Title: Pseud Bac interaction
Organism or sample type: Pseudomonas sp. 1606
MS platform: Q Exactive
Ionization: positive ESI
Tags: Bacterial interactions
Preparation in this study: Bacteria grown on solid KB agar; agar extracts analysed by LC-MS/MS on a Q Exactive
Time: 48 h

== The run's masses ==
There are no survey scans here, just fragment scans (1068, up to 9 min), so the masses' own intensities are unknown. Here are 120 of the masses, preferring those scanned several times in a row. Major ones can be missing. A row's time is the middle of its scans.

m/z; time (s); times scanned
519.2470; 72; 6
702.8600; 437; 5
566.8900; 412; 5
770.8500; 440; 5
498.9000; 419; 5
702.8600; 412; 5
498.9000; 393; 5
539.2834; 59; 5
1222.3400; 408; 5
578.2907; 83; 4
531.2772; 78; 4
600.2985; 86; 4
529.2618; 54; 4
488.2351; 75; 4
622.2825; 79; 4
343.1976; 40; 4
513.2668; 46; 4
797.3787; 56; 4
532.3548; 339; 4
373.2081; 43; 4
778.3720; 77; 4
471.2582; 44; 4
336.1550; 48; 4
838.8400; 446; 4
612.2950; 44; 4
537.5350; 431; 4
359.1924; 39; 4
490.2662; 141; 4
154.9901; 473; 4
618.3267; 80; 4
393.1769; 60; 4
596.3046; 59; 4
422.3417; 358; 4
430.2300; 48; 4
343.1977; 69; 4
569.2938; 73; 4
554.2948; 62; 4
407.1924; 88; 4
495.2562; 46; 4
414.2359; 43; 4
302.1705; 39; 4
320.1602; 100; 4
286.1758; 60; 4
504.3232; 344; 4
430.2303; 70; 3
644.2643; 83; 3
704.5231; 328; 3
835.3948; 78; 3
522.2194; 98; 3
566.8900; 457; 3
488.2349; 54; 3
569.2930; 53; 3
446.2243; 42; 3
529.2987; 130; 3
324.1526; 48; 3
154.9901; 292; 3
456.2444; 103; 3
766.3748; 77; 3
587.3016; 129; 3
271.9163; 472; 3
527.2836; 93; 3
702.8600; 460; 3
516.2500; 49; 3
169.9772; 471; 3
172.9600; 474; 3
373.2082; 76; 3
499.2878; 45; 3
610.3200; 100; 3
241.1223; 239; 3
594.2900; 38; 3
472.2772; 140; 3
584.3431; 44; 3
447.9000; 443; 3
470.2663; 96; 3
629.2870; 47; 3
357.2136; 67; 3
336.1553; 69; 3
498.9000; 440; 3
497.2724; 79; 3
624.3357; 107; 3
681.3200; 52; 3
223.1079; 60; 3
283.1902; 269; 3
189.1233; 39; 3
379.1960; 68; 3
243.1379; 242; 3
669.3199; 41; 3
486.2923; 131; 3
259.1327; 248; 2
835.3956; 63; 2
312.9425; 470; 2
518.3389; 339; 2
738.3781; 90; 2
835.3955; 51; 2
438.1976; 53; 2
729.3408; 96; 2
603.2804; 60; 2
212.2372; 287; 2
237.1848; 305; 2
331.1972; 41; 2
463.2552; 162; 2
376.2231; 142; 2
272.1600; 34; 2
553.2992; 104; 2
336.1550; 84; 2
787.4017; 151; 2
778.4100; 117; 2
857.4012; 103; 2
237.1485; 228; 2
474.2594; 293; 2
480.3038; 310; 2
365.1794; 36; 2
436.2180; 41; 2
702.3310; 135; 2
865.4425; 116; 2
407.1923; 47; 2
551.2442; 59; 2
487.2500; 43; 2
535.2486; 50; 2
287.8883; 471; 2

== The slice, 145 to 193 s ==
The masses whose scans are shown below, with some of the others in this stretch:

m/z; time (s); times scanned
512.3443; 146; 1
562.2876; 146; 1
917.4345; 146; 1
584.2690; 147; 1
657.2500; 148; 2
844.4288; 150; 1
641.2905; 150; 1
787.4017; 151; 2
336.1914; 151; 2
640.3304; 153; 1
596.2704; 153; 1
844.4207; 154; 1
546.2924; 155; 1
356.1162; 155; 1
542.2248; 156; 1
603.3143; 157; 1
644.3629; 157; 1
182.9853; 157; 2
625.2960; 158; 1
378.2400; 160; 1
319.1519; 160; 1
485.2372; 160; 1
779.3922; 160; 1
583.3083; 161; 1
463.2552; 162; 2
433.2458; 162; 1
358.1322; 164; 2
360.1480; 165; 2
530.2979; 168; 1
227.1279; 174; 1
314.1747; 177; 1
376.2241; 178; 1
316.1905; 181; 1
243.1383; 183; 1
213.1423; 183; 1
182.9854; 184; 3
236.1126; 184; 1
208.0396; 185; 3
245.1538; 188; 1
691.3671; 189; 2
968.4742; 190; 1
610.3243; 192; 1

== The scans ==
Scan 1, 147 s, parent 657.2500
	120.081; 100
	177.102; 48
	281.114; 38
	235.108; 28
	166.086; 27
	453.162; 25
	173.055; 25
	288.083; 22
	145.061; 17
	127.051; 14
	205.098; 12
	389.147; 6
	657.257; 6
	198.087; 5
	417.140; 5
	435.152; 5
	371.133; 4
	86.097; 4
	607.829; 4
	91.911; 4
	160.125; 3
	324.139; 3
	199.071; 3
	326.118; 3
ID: C30H37N6O11+; most likely C30H36N6O11 as [M+H]+. No structure assigned. Confidence 0.97. Class: Polypeptides.
Chance of each structure for C30H36N6O11 [M+H]+:
NCC(=O)NC(Cc1ccccc1)C(=O)NC(CC(=O)O)C(=O)NCC(=O)NC(CC(=O)O)C(=O)NC(Cc1ccccc1)C(=O)O (in silico): 20%
NC(Cc1ccccc1)C(=O)NCC(=O)NC(CC(=O)O)C(=O)NCC(=O)NC(CC(=O)O)C(=O)NC(Cc1ccccc1)C(=O)O (in silico): 3%
other: 77%
Annotated peaks:
86.097 C5H12N+
120.081 C8H10N+
127.051 C5H7N2O2+
145.061 C5H9N2O3+
166.086 C9H12NO2+
173.055 C6H9N2O4+
177.102 C10H13N2O+
198.087 C8H12N3O3+
205.098 C11H13N2O2+
235.108 C12H15N2O3+
288.083 C10H14N3O7+
371.133 C17H23O9+
389.147 C18H21N4O6+
435.152 C19H23N4O8+
453.162 C19H25N4O9+
657.257 C30H37N6O11+ (precursor)

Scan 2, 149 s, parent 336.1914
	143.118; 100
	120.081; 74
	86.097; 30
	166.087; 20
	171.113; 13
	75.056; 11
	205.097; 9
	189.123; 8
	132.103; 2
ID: C17H26N3O4+; most likely C17H25N3O4 as [M+H]+. No structure assigned. Confidence 0.98.
Chance of each structure for C17H25N3O4 [M+H]+:
Gly-Leu-Phe, CC(C)CC(NC(=O)CN)C(=O)NC(Cc1ccccc1)C(=O)O: 20%
Leu-Gly-Phe, CC(C)CC(N)C(=O)NCC(=O)NC(Cc1ccccc1)C(=O)O: 5%
Val-Ala-Phe, CC(NC(=O)C(N)C(C)C)C(=O)NC(Cc1ccccc1)C(=O)O: 4%
other: 71%
Annotated peaks:
75.056 C2H7N2O+
86.097 C5H12N+
120.081 C8H10N+
143.118 C7H15N2O+ (loss of C10H11NO3)
166.087 C9H12NO2+ (loss of C8H14N2O2)
171.113 C8H15N2O2+ (loss of C9H11NO2)
189.123 C8H17N2O3+ (loss of C9H9NO)
205.097 C11H13N2O2+ (loss of C6H13NO2)

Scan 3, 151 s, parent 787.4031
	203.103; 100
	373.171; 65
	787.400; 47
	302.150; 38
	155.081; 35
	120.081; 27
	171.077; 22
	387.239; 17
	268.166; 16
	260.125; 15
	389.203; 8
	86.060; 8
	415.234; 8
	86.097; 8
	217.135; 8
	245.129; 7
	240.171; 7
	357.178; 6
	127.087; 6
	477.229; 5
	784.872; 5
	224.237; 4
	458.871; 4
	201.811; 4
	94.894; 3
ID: Low-mass fragments fit 171.077 C7H11N2O3+, 155.081 C7H11N2O2+, 127.087 C6H11N2O+, 120.081 C8H10N+, 86.097 C5H12N+, 86.060 C4H8NO+.

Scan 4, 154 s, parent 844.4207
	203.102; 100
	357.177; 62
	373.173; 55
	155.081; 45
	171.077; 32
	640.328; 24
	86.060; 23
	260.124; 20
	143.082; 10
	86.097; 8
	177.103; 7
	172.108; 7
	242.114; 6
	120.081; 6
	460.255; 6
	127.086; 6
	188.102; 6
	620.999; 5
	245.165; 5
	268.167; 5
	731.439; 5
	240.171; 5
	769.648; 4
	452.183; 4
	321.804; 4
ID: Ion formula probably C39H58N9O12+. Confidence 0.53.
Annotated peaks:
86.060 C4H8NO+
86.097 C5H12N+
120.081 C8H10N+
127.086 C6H11N2O+
143.082 C6H11N2O2+
155.081 C7H11N2O2+
171.077 C7H11N2O3+
172.108 C7H14N3O2+
177.103 C10H13N2O+
188.102 C7H14N3O3+
203.102 C8H15N2O4+
240.171 C12H22N3O2+
242.114 C10H16N3O4+
245.165 C15H21N2O+
260.124 C10H18N3O5+

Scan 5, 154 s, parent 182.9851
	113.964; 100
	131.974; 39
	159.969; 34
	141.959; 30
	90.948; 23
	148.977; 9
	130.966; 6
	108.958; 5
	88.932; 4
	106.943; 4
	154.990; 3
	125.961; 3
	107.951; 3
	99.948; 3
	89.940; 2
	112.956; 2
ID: Likely inorganic or metal-containing ion. Confidence 0.80.

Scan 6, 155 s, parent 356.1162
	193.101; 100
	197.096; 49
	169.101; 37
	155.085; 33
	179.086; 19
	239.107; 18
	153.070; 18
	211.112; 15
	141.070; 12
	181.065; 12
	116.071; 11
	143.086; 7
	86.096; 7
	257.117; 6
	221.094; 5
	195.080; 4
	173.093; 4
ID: Low-mass fragments fit 169.101 C13H13+, 155.085 C12H11+, 143.086 C11H11+, 141.070 C11H9+, 116.071 C5H10NO2+, 86.096 C5H12N+.

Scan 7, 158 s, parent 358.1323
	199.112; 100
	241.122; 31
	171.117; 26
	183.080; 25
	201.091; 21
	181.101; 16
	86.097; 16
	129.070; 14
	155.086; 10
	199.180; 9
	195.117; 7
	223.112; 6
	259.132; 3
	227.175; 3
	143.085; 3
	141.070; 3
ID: Ion formula probably C16H24NO6S+. Confidence 0.70.
Annotated peaks:
129.070 C10H9+
155.086 C12H11+
171.117 C13H15+ (loss of C3H9NO6S)
181.101 C14H13+
183.080 C13H11O+
195.117 C15H15+
199.112 C14H15O+
201.091 C13H13O2+

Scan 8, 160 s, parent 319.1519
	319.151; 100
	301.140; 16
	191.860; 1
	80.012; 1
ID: Ion formula probably C16H24NaO5+. Confidence 0.57.
Annotated peaks:
301.140 C16H22NaO4+ (loss of H2O)
319.151 C16H24NaO5+ (precursor)

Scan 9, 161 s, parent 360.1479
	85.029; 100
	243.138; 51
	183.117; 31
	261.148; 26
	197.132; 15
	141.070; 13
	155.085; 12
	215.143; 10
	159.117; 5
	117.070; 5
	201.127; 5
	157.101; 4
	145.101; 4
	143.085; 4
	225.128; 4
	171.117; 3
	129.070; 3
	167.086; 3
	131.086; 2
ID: Low-mass fragments fit 159.117 C12H15+, 155.085 C12H11+, 141.070 C11H9+, 117.070 C9H9+, 85.029 C4H5O2+.

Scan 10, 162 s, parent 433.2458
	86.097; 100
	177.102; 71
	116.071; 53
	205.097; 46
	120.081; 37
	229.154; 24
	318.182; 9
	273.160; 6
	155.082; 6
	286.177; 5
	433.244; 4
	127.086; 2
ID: C22H33N4O5+; most likely C22H32N4O5 as [M+H]+. No structure assigned. This ion alone may not settle the call. Confidence 0.76.
Annotated peaks:
86.097 C5H12N+
116.071 C5H10NO2+
120.081 C8H10N+
155.082 C7H11N2O2+
177.102 C10H13N2O+
205.097 C11H13N2O2+
229.154 C11H21N2O3+
273.160 C16H21N2O2+ (loss of C6H12N2O3)
286.177 C13H24N3O4+ (loss of C9H9NO)
318.182 C17H24N3O3+ (loss of C5H9NO2)
433.244 C22H33N4O5+ (precursor)

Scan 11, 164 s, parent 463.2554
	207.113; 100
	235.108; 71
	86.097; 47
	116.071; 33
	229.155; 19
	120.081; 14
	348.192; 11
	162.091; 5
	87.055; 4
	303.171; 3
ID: C23H35N4O6+; most likely C23H34N4O6 as [M+H]+. No structure assigned. Confidence 1.00.
Chance of each structure for C23H34N4O6 [M+H]+:
CCC(C)C(NC(=O)C(Cc1ccccc1)NC(=O)C(N)CO)C(=O)N1CCCC1C(=O)O (in silico): 7%
CC(C)CC(NC(=O)C(Cc1ccccc1)NC(=O)C(N)CO)C(=O)N1CCCC1C(=O)O (in silico): 7%
other: 86%
Annotated peaks:
86.097 C5H12N+
87.055 C3H7N2O+
116.071 C5H10NO2+
120.081 C8H10N+
162.091 C10H12NO+
207.113 C11H15N2O2+
229.155 C11H21N2O3+
235.108 C12H15N2O3+
348.192 C18H26N3O4+ (loss of C5H9NO2)

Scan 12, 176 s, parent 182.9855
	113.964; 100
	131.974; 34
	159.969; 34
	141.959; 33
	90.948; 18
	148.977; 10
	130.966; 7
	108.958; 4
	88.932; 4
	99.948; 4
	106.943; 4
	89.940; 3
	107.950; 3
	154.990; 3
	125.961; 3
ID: Likely inorganic or metal-containing ion. Confidence 0.80.

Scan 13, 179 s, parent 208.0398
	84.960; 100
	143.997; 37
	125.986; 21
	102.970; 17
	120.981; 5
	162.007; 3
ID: Probably not a sample metabolite as such: calcium adduct ion, CaC7H10N3O2+. Confidence 0.80.

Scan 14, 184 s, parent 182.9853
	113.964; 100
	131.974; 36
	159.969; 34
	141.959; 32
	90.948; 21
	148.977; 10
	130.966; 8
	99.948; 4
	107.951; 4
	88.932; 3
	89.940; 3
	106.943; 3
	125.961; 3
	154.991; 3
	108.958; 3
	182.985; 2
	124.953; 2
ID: Likely inorganic or metal-containing ion. Confidence 0.80.

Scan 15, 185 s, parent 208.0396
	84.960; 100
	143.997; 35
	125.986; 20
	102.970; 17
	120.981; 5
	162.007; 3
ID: Probably not a sample metabolite as such: calcium adduct ion, CaC7H10N3O2+. Confidence 0.80.

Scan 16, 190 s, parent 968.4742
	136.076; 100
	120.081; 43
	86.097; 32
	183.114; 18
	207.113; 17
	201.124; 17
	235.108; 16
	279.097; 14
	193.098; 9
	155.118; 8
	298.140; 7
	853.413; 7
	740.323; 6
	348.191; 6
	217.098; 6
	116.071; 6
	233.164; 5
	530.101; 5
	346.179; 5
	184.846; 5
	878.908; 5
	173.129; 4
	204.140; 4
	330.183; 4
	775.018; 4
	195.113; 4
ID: Low-mass fragments fit 155.118 C8H15N2O+, 136.076 C8H10NO+, 120.081 C8H10N+, 116.071 C5H10NO2+, 86.097 C5H12N+.

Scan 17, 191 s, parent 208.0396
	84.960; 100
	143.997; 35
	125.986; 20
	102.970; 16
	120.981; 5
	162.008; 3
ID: Probably not a sample metabolite as such: calcium adduct ion, CaC7H10N3O2+. Confidence 0.80.

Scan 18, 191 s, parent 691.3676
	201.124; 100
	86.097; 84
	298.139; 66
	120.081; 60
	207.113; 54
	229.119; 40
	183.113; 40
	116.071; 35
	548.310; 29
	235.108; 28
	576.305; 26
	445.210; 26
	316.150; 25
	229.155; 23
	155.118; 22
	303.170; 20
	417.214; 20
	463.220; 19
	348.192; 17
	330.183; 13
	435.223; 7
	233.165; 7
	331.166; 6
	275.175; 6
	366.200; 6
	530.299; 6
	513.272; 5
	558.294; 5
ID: C33H51N6O10+; most likely C33H50N6O10 as [M+H]+. No structure assigned. Confidence 0.97.
Annotated peaks:
86.097 C5H12N+
116.071 C5H10NO2+
120.081 C8H10N+
155.118 C8H15N2O+
183.113 C9H15N2O2+
201.124 C9H17N2O3+
207.113 C11H15N2O2+
229.155 C11H21N2O3+
233.165 C14H21N2O+
235.108 C12H15N2O3+
275.175 C16H23N2O2+
298.139 C13H20N3O5+
303.170 C17H23N2O3+
316.150 C13H22N3O6+
348.192 C18H26N3O4+
417.214 C21H29N4O5+
445.210 C24H31NO7+•
463.220 C22H31N4O7+
513.272 C27H37N4O6+ (loss of C6H14N2O4)

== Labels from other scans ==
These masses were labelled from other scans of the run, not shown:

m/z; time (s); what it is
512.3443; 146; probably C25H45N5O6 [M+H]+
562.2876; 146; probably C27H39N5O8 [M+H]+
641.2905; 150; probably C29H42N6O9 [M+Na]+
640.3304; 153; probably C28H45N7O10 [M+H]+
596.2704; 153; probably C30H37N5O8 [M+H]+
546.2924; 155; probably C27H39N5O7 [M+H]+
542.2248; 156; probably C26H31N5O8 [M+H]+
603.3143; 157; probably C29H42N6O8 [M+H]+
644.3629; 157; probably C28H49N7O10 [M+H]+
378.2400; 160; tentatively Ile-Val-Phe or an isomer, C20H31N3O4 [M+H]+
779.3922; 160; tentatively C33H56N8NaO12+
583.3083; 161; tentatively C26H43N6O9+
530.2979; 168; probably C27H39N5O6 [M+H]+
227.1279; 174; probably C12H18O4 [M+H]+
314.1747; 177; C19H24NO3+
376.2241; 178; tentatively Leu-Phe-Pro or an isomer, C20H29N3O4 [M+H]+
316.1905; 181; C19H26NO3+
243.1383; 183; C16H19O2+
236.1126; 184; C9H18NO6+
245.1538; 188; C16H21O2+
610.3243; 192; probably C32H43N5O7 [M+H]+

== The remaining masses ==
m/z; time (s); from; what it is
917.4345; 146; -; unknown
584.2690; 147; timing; probably [M+Na]+ of the molecule that gives 562.2876 (C27H39N5O8)
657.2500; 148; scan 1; probably C30H36N6O11 [M+H]+
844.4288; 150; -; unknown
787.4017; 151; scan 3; unknown
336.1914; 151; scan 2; probably C17H25N3O4 [M+H]+
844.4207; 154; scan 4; tentatively C39H58N9O12+
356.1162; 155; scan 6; unknown
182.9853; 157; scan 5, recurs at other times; probably an inorganic or metal-containing ion (perhaps background, or a peak's tail)
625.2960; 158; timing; probably [M+Na]+ of the molecule that gives 603.3143 (C29H42N6O8)
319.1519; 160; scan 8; tentatively C16H24NaO5+
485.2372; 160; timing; probably [M+Na]+ of the molecule that gives 463.2552 (C23H34N4O6)
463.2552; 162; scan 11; probably C23H34N4O6 [M+H]+
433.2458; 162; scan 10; probably C22H32N4O5 [M+H]+
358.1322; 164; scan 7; tentatively C16H24NO6S+
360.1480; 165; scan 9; unknown
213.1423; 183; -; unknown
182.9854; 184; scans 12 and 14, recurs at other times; probably an inorganic or metal-containing ion (perhaps background, or a peak's tail)
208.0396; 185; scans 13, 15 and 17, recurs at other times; probably a calcium adduct ion (perhaps background, or a peak's tail)
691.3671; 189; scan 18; probably C33H50N6O10 [M+H]+
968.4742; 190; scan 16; unknown

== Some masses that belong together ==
- At 146 s, 2 masses probably come from one molecule, C27H39N5O8: 562.2876 [M+H]+ and 584.2690 [M+Na]+.
- At 157 s, 2 masses probably come from one molecule, C29H42N6O8: 603.3143 [M+H]+ and 625.2960 [M+Na]+.
- At 162 s, 2 masses probably come from one molecule, C23H34N4O6: 463.2552 [M+H]+ and 485.2372 [M+Na]+.